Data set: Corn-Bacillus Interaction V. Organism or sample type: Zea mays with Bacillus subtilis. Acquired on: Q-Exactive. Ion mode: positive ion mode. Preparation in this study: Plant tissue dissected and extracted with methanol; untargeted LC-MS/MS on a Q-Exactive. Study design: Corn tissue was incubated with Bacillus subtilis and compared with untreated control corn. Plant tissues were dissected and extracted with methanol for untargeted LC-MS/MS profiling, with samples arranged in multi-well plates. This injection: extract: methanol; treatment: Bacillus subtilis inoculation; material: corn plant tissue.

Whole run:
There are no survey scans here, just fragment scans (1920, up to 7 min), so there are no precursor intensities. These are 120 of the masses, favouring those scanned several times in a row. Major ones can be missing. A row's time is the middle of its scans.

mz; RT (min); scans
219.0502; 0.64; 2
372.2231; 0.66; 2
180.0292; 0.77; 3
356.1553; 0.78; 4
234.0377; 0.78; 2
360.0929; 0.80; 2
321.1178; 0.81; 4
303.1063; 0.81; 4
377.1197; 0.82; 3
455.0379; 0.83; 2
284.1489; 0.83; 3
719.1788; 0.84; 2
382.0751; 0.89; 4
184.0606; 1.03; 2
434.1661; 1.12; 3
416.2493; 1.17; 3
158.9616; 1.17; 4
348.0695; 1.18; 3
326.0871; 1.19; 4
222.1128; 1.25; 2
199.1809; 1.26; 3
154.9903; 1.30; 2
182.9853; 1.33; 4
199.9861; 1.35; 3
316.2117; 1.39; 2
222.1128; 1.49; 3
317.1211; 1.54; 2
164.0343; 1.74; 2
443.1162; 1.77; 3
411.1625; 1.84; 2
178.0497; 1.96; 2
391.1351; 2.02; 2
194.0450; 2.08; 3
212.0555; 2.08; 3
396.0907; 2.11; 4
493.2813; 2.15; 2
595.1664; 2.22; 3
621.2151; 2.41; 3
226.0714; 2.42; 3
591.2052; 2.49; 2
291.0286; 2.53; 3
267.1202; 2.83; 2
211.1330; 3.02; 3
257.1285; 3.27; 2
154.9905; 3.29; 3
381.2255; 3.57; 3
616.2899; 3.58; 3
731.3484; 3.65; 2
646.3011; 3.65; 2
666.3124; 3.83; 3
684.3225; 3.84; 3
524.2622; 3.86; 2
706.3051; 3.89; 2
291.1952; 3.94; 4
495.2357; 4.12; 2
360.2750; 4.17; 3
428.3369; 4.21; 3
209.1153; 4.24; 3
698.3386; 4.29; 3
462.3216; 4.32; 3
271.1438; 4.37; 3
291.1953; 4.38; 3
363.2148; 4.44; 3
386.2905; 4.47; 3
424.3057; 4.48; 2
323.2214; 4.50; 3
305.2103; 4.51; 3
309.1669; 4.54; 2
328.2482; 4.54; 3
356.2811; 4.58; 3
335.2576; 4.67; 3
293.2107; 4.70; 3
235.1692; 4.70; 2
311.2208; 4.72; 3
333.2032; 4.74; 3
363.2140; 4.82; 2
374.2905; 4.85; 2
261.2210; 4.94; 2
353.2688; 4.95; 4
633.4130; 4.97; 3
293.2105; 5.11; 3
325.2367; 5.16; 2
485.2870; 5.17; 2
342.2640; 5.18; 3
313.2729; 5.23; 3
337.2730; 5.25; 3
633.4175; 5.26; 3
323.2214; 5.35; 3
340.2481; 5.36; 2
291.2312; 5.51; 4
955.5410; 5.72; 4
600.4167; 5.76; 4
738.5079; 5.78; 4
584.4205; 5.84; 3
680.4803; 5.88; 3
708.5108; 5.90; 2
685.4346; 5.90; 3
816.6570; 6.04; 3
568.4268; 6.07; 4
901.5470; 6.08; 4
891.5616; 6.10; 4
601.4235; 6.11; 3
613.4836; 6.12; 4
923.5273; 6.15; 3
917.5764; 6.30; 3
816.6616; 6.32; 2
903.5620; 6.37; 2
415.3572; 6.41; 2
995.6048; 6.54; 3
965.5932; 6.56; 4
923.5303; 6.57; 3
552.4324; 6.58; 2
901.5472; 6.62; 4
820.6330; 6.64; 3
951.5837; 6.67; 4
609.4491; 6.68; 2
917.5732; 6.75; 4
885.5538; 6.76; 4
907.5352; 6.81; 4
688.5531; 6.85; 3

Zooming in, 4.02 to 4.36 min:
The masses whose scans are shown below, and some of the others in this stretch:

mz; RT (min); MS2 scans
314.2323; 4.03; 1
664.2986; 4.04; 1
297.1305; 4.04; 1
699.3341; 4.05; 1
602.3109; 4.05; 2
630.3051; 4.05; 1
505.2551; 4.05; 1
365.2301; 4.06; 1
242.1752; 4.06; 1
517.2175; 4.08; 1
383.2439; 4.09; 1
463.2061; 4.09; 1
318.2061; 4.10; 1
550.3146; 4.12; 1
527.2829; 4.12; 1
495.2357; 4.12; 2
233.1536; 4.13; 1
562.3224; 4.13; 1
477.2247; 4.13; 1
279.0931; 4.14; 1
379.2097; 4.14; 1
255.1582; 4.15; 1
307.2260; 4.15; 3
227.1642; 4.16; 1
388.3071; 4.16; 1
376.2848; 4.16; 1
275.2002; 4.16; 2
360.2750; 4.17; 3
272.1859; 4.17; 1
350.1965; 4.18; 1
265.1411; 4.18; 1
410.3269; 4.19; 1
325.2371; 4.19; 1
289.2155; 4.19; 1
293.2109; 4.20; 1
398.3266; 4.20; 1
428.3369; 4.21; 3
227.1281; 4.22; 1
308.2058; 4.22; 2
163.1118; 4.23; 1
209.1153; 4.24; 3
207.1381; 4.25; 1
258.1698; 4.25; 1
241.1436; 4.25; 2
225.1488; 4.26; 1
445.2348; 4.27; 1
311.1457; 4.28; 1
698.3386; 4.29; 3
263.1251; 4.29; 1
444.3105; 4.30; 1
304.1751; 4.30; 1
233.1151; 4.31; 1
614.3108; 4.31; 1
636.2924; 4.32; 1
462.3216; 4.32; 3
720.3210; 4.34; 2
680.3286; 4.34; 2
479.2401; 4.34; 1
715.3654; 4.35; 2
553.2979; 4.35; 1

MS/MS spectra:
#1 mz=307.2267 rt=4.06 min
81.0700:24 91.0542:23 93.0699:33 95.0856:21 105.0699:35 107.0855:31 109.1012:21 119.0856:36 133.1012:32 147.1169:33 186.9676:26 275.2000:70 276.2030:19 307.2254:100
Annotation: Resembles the [M+H-2H2O]+ spectrum of FA 18:2;O3 (m/z 293.2111); the precursor differs by +CH2. That gives C19H31O3+. The formula is firmer than the structure.
Peak assignments: m/z 307.2254 C19H31O3+ (precursor); m/z 275.2000 C18H27O2+ (loss of CH4O); m/z 147.1169 C11H15+; m/z 133.1012 C10H13+; m/z 119.0856 C9H11+; m/z 109.1012 C8H13+; m/z 107.0855 C8H11+; m/z 105.0699 C8H9+; m/z 95.0856 C7H11+; m/z 93.0699 C7H9+; m/z 91.0542 C7H7+; m/z 81.0700 C6H9+

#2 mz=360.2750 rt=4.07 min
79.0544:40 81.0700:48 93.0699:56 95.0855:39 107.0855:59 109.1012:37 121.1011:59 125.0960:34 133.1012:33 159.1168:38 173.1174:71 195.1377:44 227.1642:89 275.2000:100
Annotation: Likely formula C19H34O5 ([M+NH4]+, ion C19H38NO5+).
Peak assignments: m/z 275.2000 C18H27O2+; m/z 227.1642 C13H23O3+; m/z 195.1377 C12H19O2+; m/z 173.1174 C9H17O3+; m/z 159.1168 C12H15+; m/z 133.1012 C10H13+; m/z 125.0960 C8H13O+; m/z 109.1012 C8H13+; m/z 107.0855 C8H11+; m/z 95.0855 C7H11+; m/z 93.0699 C7H9+; m/z 81.0700 C6H9+; m/z 79.0544 C6H7+

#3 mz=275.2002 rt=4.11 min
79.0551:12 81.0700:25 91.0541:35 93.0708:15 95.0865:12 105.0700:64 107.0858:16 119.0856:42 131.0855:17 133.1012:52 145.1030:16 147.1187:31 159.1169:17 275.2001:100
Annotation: Ion formula C18H27O2+; adduct and structure open. Likely class: Fatty Acyls.
Peak assignments: m/z 275.2001 C18H27O2+ (precursor); m/z 159.1169 C12H15+; m/z 133.1012 C10H13+; m/z 131.0855 C10H11+; m/z 119.0856 C9H11+; m/z 107.0858 C8H11+; m/z 105.0700 C8H9+; m/z 95.0865 C7H11+; m/z 93.0708 C7H9+; m/z 91.0541 C7H7+; m/z 81.0700 C6H9+; m/z 79.0551 C6H7+

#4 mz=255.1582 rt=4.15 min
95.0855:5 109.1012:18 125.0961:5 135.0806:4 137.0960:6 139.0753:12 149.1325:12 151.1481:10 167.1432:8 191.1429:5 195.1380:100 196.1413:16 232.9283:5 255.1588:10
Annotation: Ion formula C14H23O4+; adduct and structure open.
Peak assignments: m/z 255.1588 C14H23O4+ (precursor); m/z 195.1380 C12H19O2+ (loss of C2H4O2); m/z 191.1429 C13H19O+ (loss of CH2O2 + H2O); m/z 167.1432 C11H19O+ (loss of C3H4O3); m/z 151.1481 C11H19+; m/z 149.1325 C11H17+; m/z 139.0753 C8H11O2+; m/z 137.0960 C9H13O+; m/z 125.0961 C8H13O+; m/z 109.1012 C8H13+; m/z 95.0855 C7H11+

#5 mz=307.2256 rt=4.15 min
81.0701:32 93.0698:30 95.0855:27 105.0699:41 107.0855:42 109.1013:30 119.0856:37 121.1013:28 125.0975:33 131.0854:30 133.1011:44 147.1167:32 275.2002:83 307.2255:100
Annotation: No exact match. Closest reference: FA 18:2;O3 ([M+H-2H2O]+ 293.2111), shifted by +14.0157 (+CH2). That gives C19H31O3+. The link is tentative.
Peak assignments: m/z 307.2255 C19H31O3+ (precursor); m/z 275.2002 C18H27O2+ (loss of CH4O); m/z 147.1167 C11H15+; m/z 133.1011 C10H13+; m/z 131.0854 C10H11+; m/z 119.0856 C9H11+; m/z 109.1013 C8H13+; m/z 107.0855 C8H11+; m/z 105.0699 C8H9+; m/z 95.0855 C7H11+; m/z 93.0698 C7H9+; m/z 81.0701 C6H9+

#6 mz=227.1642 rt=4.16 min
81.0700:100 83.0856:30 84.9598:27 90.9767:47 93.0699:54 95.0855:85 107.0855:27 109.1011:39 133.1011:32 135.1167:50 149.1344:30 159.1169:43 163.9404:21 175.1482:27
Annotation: Ion formula C13H23O3+; adduct and structure open.
Peak assignments: m/z 159.1169 C12H15+; m/z 135.1167 C10H15+ (loss of C3H8O3); m/z 133.1011 C10H13+; m/z 109.1011 C8H13+; m/z 107.0855 C8H11+; m/z 95.0855 C7H11+; m/z 93.0699 C7H9+; m/z 83.0856 C6H11+; m/z 81.0700 C6H9+

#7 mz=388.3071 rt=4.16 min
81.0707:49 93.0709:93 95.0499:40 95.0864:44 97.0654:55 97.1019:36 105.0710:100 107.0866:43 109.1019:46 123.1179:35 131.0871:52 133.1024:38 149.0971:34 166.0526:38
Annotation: Ion formula probably C21H42NO5+.

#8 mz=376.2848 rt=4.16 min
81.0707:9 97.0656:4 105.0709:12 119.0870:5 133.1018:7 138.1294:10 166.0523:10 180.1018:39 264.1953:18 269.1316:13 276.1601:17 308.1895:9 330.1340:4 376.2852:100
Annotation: Ion formula probably C23H38NO3+.
Peak assignments: m/z 376.2852 C23H38NO3+ (precursor); m/z 276.1601 C16H22NO3+; m/z 264.1953 C16H26NO2+; m/z 180.1018 C10H14NO2+; m/z 133.1018 C10H13+; m/z 105.0709 C8H9+; m/z 97.0656 C6H9O+; m/z 81.0707 C6H9+

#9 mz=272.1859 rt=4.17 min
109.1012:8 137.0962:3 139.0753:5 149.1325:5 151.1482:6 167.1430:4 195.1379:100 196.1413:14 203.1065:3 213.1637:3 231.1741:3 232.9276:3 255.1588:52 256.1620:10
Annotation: Likely formula C14H22O4 ([M+NH4]+, ion C14H26NO4+).
Possible structures for C14H22O4 [M+NH4]+ (probability): 17% CCC1(C(C)C)OC(=O)C(=C(C)OC(C)=O)C1C; 6% CC(C)(C)CC(C)(C)C1=CC(=O)OC1CC(=O)O; 5% CCC1(CC)OC(=O)C(=C(C)OC(C)=O)C1(C)C; 72% none of these
Peak assignments: m/z 255.1588 C14H23O4+ (loss of NH3); m/z 195.1379 C12H19O2+ (loss of C2H7NO2); m/z 151.1482 C11H19+; m/z 149.1325 C11H17+; m/z 139.0753 C8H11O2+; m/z 109.1012 C8H13+

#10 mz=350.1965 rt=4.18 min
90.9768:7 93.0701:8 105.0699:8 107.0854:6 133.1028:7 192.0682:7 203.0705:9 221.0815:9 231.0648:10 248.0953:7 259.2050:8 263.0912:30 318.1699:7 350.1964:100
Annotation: Ion formula probably C19H28NO5+. The call may need more than this one scan.
Peak assignments: m/z 350.1964 C19H28NO5+ (precursor); m/z 318.1699 C18H24NO4+ (loss of CH4O); m/z 263.0912 C14H15O5+ (loss of C5H13N); m/z 259.2050 C18H27O+ (loss of CHNO4); m/z 221.0815 C12H13O4+; m/z 203.0705 C12H11O3+; m/z 107.0854 C8H11+; m/z 105.0699 C8H9+; m/z 93.0701 C7H9+

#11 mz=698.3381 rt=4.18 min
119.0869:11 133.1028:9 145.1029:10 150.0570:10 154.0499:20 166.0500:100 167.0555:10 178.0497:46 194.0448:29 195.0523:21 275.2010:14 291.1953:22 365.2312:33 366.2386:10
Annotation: No confident formula. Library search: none.

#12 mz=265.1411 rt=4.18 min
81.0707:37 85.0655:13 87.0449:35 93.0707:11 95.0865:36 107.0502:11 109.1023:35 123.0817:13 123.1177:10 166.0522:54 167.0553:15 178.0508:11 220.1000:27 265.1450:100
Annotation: By mass alone: 123.1177 C9H15+, 95.0865 C7H11+, 93.0707 C7H9+, 87.0449 C4H7O2+, 85.0655 C5H9O+, 81.0707 C6H9+. No confident formula. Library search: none.

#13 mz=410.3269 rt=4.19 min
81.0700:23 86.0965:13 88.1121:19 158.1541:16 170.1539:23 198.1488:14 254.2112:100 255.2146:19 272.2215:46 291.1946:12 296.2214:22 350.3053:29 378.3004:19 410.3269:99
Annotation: Ion formula probably C24H44NO4+. This scan alone may not settle the call.
Peak assignments: m/z 410.3269 C24H44NO4+ (precursor); m/z 378.3004 C23H40NO3+ (loss of CH4O); m/z 350.3053 C22H40NO2+ (loss of C2H4O2); m/z 296.2214 C17H30NO3+; m/z 272.2215 C15H30NO3+; m/z 254.2112 C15H28NO2+; m/z 198.1488 C11H20NO2+; m/z 170.1539 C10H20NO+; m/z 158.1541 C9H20NO+; m/z 88.1121 C5H14N+; m/z 86.0965 C5H12N+; m/z 81.0700 C6H9+

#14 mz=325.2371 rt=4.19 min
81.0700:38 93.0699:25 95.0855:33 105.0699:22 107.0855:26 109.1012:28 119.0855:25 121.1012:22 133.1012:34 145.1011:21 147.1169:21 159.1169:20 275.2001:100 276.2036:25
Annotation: Appears at about the same time as scan 2, and the two masses fit one molecule, C19H34O5, as [M+NH4]+ there and [M+H-H2O]+ here. So this ion is probably C19H33O4+.
Peak assignments: m/z 275.2001 C18H27O2+; m/z 159.1169 C12H15+; m/z 147.1169 C11H15+; m/z 145.1011 C11H13+; m/z 133.1012 C10H13+; m/z 119.0855 C9H11+; m/z 109.1012 C8H13+; m/z 107.0855 C8H11+; m/z 105.0699 C8H9+; m/z 95.0855 C7H11+; m/z 93.0699 C7H9+; m/z 81.0700 C6H9+

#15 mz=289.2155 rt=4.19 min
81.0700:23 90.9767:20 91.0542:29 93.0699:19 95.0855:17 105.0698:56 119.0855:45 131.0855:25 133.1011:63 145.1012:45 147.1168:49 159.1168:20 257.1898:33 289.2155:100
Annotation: Ion formula C19H29O2+; adduct and structure open.
Peak assignments: m/z 289.2155 C19H29O2+ (precursor); m/z 257.1898 C18H25O+ (loss of CH4O); m/z 159.1168 C12H15+; m/z 147.1168 C11H15+; m/z 145.1012 C11H13+; m/z 133.1011 C10H13+; m/z 131.0855 C10H11+; m/z 119.0855 C9H11+; m/z 105.0698 C8H9+; m/z 95.0855 C7H11+; m/z 93.0699 C7H9+; m/z 91.0542 C7H7+; m/z 81.0700 C6H9+

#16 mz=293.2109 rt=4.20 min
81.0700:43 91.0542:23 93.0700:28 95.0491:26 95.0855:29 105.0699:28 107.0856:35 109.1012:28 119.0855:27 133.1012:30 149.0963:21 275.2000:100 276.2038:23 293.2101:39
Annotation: Ion formula C18H29O3+; adduct and structure open. Likely class: Fatty Acyls.
Peak assignments: m/z 293.2101 C18H29O3+ (precursor); m/z 275.2000 C18H27O2+ (loss of H2O); m/z 149.0963 C10H13O+; m/z 133.1012 C10H13+; m/z 119.0855 C9H11+; m/z 109.1012 C8H13+; m/z 107.0856 C8H11+; m/z 105.0699 C8H9+; m/z 95.0855 C7H11+; m/z 95.0491 C6H7O+; m/z 93.0700 C7H9+; m/z 91.0542 C7H7+; m/z 81.0700 C6H9+

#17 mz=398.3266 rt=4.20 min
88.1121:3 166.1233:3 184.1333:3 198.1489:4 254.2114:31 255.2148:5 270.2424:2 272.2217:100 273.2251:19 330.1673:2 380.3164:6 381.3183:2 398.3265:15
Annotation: Ion formula probably C23H44NO4+.
Peak assignments: m/z 398.3265 C23H44NO4+ (precursor); m/z 380.3164 C23H42NO3+ (loss of H2O); m/z 272.2217 C15H30NO3+; m/z 254.2114 C15H28NO2+; m/z 198.1489 C11H20NO2+

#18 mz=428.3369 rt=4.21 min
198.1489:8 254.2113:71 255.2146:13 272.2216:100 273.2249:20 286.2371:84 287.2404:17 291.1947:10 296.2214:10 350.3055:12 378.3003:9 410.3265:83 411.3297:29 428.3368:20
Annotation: Ion formula probably C24H46NO5+.
Peak assignments: m/z 428.3368 C24H46NO5+ (precursor); m/z 410.3265 C24H44NO4+ (loss of H2O); m/z 378.3003 C23H40NO3+; m/z 350.3055 C22H40NO2+ (loss of C2H6O3); m/z 296.2214 C17H30NO3+; m/z 286.2371 C16H32NO3+; m/z 272.2216 C15H30NO3+; m/z 254.2113 C15H28NO2+; m/z 198.1489 C11H20NO2+

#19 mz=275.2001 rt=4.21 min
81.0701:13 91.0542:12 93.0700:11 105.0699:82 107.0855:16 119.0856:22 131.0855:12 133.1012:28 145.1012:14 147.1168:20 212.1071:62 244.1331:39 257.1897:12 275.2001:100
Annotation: Ion formula C18H27O2+; adduct and structure open.
Peak assignments: m/z 275.2001 C18H27O2+ (precursor); m/z 257.1897 C18H25O+ (loss of H2O); m/z 147.1168 C11H15+; m/z 145.1012 C11H13+; m/z 133.1012 C10H13+; m/z 131.0855 C10H11+; m/z 119.0856 C9H11+; m/z 107.0855 C8H11+; m/z 105.0699 C8H9+; m/z 93.0700 C7H9+; m/z 91.0542 C7H7+; m/z 81.0701 C6H9+

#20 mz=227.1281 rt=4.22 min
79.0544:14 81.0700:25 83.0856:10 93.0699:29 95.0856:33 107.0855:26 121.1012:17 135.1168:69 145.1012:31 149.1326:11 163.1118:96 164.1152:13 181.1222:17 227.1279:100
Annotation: Ion formula C12H19O4+; adduct and structure open.
Peak assignments: m/z 227.1279 C12H19O4+ (precursor); m/z 181.1222 C11H17O2+ (loss of CH2O2); m/z 163.1118 C11H15O+ (loss of CH2O2 + H2O); m/z 149.1326 C11H17+ (loss of CH2O4); m/z 145.1012 C11H13+; m/z 135.1168 C10H15+ (loss of C2H4O4); m/z 107.0855 C8H11+; m/z 95.0856 C7H11+; m/z 93.0699 C7H9+; m/z 83.0856 C6H11+; m/z 81.0700 C6H9+; m/z 79.0544 C6H7+

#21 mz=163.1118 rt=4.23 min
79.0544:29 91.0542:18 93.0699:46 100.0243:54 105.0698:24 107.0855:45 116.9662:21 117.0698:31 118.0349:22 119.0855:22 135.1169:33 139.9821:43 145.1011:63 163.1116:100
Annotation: Ion formula C11H15O+; adduct and structure open.
Peak assignments: m/z 163.1116 C11H15O+ (precursor); m/z 145.1011 C11H13+ (loss of H2O); m/z 135.1169 C10H15+ (loss of CO); m/z 119.0855 C9H11+ (loss of C2H4O); m/z 117.0698 C9H9+ (loss of C2H6O); m/z 107.0855 C8H11+ (loss of C3H4O); m/z 105.0698 C8H9+ (loss of C3H6O); m/z 93.0699 C7H9+ (loss of C4H6O); m/z 91.0542 C7H7+ (loss of C4H8O); m/z 79.0544 C6H7+ (loss of C5H8O)

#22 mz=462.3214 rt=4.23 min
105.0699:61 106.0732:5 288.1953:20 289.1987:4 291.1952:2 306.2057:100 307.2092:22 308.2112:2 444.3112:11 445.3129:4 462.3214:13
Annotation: Ion formula probably C27H44NO5+. This scan alone may not settle the call.
Peak assignments: m/z 462.3214 C27H44NO5+ (precursor); m/z 444.3112 C27H42NO4+ (loss of H2O); m/z 306.2057 C18H28NO3+; m/z 288.1953 C18H26NO2+; m/z 105.0699 C8H9+

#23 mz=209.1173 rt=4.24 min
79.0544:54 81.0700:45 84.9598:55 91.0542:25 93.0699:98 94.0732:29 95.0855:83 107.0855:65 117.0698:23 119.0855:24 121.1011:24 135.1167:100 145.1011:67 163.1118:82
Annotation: Ion formula C12H17O3+; adduct and structure open.
Peak assignments: m/z 163.1118 C11H15O+ (loss of CH2O2); m/z 145.1011 C11H13+ (loss of CH2O2 + H2O); m/z 135.1167 C10H15+ (loss of C2H2O3); m/z 119.0855 C9H11+ (loss of C3H6O3); m/z 117.0698 C9H9+ (loss of C3H8O3); m/z 107.0855 C8H11+; m/z 95.0855 C7H11+; m/z 93.0699 C7H9+; m/z 91.0542 C7H7+; m/z 81.0700 C6H9+; m/z 79.0544 C6H7+

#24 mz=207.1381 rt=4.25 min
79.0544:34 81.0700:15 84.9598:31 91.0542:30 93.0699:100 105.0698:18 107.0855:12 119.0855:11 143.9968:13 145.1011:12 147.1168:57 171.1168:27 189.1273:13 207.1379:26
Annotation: Ion formula C13H19O2+; adduct and structure open.
Peak assignments: m/z 207.1379 C13H19O2+ (precursor); m/z 189.1273 C13H17O+ (loss of H2O); m/z 171.1168 C13H15+ (loss of 2 H2O); m/z 147.1168 C11H15+ (loss of C2H4O2); m/z 145.1011 C11H13+ (loss of C2H6O2); m/z 119.0855 C9H11+ (loss of C4H8O2); m/z 107.0855 C8H11+; m/z 105.0698 C8H9+; m/z 93.0699 C7H9+; m/z 91.0542 C7H7+; m/z 81.0700 C6H9+; m/z 79.0544 C6H7+

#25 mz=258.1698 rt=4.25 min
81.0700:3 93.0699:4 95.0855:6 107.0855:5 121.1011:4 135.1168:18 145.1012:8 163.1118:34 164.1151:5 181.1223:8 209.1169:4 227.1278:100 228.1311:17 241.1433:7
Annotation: Likely formula C13H20O4 ([M+NH4]+, ion C13H24NO4+).
Peak assignments: m/z 241.1433 C13H21O4+ (loss of NH3); m/z 227.1278 C12H19O4+ (loss of CH5N); m/z 181.1223 C11H17O2+ (loss of C2H7NO2); m/z 163.1118 C11H15O+; m/z 145.1012 C11H13+; m/z 135.1168 C10H15+; m/z 107.0855 C8H11+; m/z 95.0855 C7H11+

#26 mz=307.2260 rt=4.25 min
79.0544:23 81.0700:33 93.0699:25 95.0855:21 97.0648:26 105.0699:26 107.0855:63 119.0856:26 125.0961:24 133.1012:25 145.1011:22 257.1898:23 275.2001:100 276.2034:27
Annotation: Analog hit: FA 18:2;O3 | [M+H-2H2O]+ | delta +14.0157 | +CH2. Ion formula C19H31O3+. Reads as one more CH2 (methylated form or homolog). The scaffold is a hypothesis.
Peak assignments: m/z 275.2001 C18H27O2+ (loss of CH4O); m/z 257.1898 C18H25O+; m/z 145.1011 C11H13+; m/z 133.1012 C10H13+; m/z 125.0961 C8H13O+; m/z 119.0856 C9H11+; m/z 107.0855 C8H11+; m/z 105.0699 C8H9+; m/z 97.0648 C6H9O+; m/z 95.0855 C7H11+; m/z 93.0699 C7H9+; m/z 81.0700 C6H9+; m/z 79.0544 C6H7+

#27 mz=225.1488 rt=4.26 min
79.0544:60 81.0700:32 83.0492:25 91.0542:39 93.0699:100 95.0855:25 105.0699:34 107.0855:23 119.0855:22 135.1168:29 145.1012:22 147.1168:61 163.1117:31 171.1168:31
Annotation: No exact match. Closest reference: Brassylic acid, O=C(O)CCCCCCCCCCCC(=O)O ([M+H-H2O]+ 227.1642), shifted by -2.0157 (-H2). That gives C13H21O3+. Treat the relationship as a lead only.
Peak assignments: m/z 171.1168 C13H15+ (loss of 3 H2O); m/z 147.1168 C11H15+ (loss of C2H6O3); m/z 145.1012 C11H13+; m/z 135.1168 C10H15+ (loss of C3H6O3); m/z 119.0855 C9H11+; m/z 107.0855 C8H11+; m/z 105.0699 C8H9+; m/z 95.0855 C7H11+; m/z 93.0699 C7H9+; m/z 91.0542 C7H7+; m/z 83.0492 C5H7O+; m/z 81.0700 C6H9+; m/z 79.0544 C6H7+

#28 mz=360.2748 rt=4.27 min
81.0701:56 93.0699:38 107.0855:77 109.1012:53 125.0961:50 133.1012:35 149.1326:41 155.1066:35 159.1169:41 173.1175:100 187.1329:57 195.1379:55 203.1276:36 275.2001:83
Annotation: Likely formula C19H34O5 ([M+NH4]+, ion C19H38NO5+). Likely class: Fatty Acyls.
Peak assignments: m/z 275.2001 C18H27O2+; m/z 203.1276 C10H19O4+; m/z 195.1379 C12H19O2+; m/z 187.1329 C10H19O3+; m/z 173.1175 C9H17O3+; m/z 159.1169 C12H15+; m/z 155.1066 C9H15O2+; m/z 149.1326 C11H17+; m/z 133.1012 C10H13+; m/z 125.0961 C8H13O+; m/z 109.1012 C8H13+; m/z 107.0855 C8H11+; m/z 93.0699 C7H9+; m/z 81.0701 C6H9+

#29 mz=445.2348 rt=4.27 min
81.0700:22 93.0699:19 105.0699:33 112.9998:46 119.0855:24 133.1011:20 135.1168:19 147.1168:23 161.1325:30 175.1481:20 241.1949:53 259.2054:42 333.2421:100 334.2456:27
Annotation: Likely formula C22H37O7P ([M+H]+, ion C22H38O7P+).
Possible structures for C22H37O7P [M+H]+ (probability): 8% CCC=CCC=CCC=CCC=CCCCCC(=O)OCC(O)COP(=O)(O)OC (in silico); 3% CCC=CCC=CCC=CCC=CCCCCC(=O)OC(CO)COP(=O)(O)OC (in silico); 89% none of these
Peak assignments: m/z 333.2421 C21H33O3+; m/z 259.2054 C18H27O+; m/z 241.1949 C18H25+; m/z 175.1481 C13H19+; m/z 161.1325 C12H17+; m/z 147.1168 C11H15+; m/z 135.1168 C10H15+; m/z 133.1011 C10H13+; m/z 119.0855 C9H11+; m/z 112.9998 CH6O4P+; m/z 105.0699 C8H9+; m/z 93.0699 C7H9+; m/z 81.0700 C6H9+

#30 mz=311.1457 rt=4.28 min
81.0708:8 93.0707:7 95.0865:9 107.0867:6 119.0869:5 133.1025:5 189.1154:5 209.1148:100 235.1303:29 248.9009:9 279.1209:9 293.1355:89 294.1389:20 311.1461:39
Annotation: Likely formula C14H24O6 ([M+Na]+, ion C14H24NaO6+).
Peak assignments: m/z 311.1461 C14H24NaO6+ (precursor); m/z 293.1355 C14H22NaO5+ (loss of H2O); m/z 279.1209 C13H20NaO5+ (loss of CH4O); m/z 235.1303 C12H20NaO3+ (loss of C2H4O3); m/z 209.1148 C10H18NaO3+; m/z 95.0865 C7H11+; m/z 93.0707 C7H9+; m/z 81.0708 C6H9+

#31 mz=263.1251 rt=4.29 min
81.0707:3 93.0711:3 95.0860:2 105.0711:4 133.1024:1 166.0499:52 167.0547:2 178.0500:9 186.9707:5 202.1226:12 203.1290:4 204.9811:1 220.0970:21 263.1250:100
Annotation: Comes out with scan 25, and the two masses fit one molecule, C13H20O4, as [M+NH4]+ there and [M+Na]+ here. The ion is then C13H20NaO4+.

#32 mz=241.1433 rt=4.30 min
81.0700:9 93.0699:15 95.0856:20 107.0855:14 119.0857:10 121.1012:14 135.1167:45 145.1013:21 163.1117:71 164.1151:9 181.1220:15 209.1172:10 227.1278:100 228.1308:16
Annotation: Comes out with scan 25, and together they fit one molecule, C13H20O4, as [M+NH4]+ there and [M+H]+ here. The ion is then C13H21O4+.
Peak assignments: m/z 227.1278 C12H19O4+ (loss of CH2); m/z 209.1172 C12H17O3+ (loss of CH4O); m/z 181.1220 C11H17O2+ (loss of C2H4O2); m/z 163.1117 C11H15O+ (loss of C2H6O3); m/z 145.1013 C11H13+; m/z 135.1167 C10H15+; m/z 119.0857 C9H11+; m/z 107.0855 C8H11+; m/z 95.0856 C7H11+; m/z 93.0699 C7H9+; m/z 81.0700 C6H9+

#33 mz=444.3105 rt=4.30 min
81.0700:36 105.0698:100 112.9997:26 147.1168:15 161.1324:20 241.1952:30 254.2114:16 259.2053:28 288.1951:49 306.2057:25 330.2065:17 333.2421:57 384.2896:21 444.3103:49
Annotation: Precursor loses C2H4O2 to 384.2896. Candidate ion formulas, none certain: C27H42NO4+, score 0.59. Assuming C27H42NO4+: peaks explained: 384.2896 C25H38NO2+, 333.2421 C21H33O3+, 330.2065 C20H28NO3+, 306.2057 C18H28NO3+, 288.1951 C18H26NO2+, 259.2053 C18H27O+, 254.2114 C15H28NO2+, 241.1952 C18H25+, 161.1324 C12H17+, 147.1168 C11H15+, 105.0698 C8H9+, 81.0700 C6H9+. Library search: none.

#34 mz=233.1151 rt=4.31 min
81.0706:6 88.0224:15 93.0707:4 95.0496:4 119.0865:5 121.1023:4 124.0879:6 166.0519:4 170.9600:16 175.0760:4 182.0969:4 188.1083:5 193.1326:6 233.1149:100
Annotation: Ion formula C12H18NaO3+; adduct and structure open. Another ion of the same compound would help confirm this.

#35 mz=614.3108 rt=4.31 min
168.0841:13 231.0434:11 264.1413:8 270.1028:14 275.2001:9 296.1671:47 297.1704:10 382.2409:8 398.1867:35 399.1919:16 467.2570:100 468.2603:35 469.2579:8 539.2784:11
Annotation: Likely formula C29H47N3O9S ([M+H]+, ion C29H48N3O9S+). Another ion of the same compound would help confirm this.
Peak assignments: m/z 539.2784 C27H43N2O7S+ (loss of C2H5NO2); m/z 382.2409 C21H36NO3S+; m/z 296.1671 C16H26NO2S+; m/z 275.2001 C18H27O2+; m/z 270.1028 C18H12N3+; m/z 264.1413 C15H22NOS+; m/z 168.0841 C9H14NS+

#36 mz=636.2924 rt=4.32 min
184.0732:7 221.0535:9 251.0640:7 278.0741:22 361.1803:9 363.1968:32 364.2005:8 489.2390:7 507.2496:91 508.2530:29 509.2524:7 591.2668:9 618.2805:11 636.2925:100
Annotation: Comes out with scan 35, and the two masses fit one molecule, C29H47N3O9S, as [M+H]+ there and [M+Na]+ here. So this ion is probably C29H47N3NaO9S+.
Peak assignments: m/z 636.2925 C29H47N3NaO9S+ (precursor); m/z 618.2805 C29H45N3NaO8S+ (loss of H2O); m/z 507.2496 C24H40N2NaO6S+; m/z 221.0535 C8H10N2NaO4+

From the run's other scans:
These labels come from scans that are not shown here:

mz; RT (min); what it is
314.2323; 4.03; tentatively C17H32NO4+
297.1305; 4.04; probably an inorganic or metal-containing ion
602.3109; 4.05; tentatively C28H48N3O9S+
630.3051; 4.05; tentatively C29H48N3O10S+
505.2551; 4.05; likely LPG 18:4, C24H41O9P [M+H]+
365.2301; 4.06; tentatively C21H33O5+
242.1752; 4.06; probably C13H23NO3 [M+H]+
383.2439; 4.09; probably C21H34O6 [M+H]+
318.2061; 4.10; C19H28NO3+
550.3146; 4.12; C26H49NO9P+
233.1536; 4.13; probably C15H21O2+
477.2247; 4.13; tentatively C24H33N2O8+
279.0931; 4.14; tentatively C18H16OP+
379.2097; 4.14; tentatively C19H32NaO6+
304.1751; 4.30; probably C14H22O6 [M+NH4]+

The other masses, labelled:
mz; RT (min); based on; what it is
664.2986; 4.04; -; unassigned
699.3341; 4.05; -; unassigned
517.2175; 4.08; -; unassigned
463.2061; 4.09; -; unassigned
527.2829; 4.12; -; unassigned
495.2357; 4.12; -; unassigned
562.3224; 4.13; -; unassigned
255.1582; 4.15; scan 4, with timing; probably [M+H]+ of the molecule that gives 272.1859 (C14H22O4)
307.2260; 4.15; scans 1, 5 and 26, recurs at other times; C19H31O3+ (perhaps background, or a peak's tail)
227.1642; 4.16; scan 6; C13H23O3+
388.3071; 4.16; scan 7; tentatively C21H42NO5+
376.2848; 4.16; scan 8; tentatively C23H38NO3+
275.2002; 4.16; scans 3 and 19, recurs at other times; C18H27O2+ (perhaps background, or a peak's tail)
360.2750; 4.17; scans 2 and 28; probably C19H34O5 [M+NH4]+
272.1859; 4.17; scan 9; probably C14H22O4 [M+NH4]+
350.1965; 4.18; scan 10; tentatively C19H28NO5+
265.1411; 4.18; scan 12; unassigned
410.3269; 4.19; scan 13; tentatively C24H44NO4+
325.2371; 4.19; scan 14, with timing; probably [M+H-H2O]+ of the molecule that gives 360.2750 (C19H34O5)
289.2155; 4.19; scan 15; C19H29O2+
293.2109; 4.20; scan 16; C18H29O3+
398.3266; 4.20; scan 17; tentatively C23H44NO4+
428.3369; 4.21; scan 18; tentatively C24H46NO5+
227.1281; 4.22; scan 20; C12H19O4+
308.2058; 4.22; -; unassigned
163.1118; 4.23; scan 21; C11H15O+
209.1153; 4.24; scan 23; C12H17O3+
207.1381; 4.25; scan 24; C13H19O2+
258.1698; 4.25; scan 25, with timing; probably [M+NH4]+ of the molecule that gives 241.1436 (C13H20O4)
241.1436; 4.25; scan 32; probably C13H20O4 [M+H]+
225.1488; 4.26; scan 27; C13H21O3+
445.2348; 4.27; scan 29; probably C22H37O7P [M+H]+
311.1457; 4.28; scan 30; probably C14H24O6 [M+Na]+
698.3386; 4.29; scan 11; unassigned
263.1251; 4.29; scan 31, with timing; probably [M+Na]+ of the molecule that gives 241.1436 (C13H20O4)
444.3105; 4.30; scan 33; unassigned
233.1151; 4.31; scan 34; probably C12H18NaO3+
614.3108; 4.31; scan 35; probably C29H47N3O9S [M+H]+
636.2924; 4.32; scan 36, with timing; probably [M+Na]+ of the molecule that gives 614.3108 (C29H47N3O9S)
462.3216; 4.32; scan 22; tentatively C27H44NO5+
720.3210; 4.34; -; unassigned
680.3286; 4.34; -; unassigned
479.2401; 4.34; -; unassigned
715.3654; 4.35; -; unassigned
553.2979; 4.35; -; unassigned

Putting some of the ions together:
- At 4.17 min, 2 masses probably come from one molecule, C19H34O5: 360.2750 [M+NH4]+ and 325.2371 [M+H-H2O]+.
- At 4.17 min, 2 masses probably come from one molecule, C14H22O4: 272.1859 [M+NH4]+ and 255.1582 [M+H]+.
- At 4.25 min, 3 masses probably come from one molecule, C13H20O4: 241.1436 [M+H]+, 263.1251 [M+Na]+ and 258.1698 [M+NH4]+.
- At 4.31 min, 2 masses probably come from one molecule, C29H47N3O9S: 614.3108 [M+H]+ and 636.2924 [M+Na]+.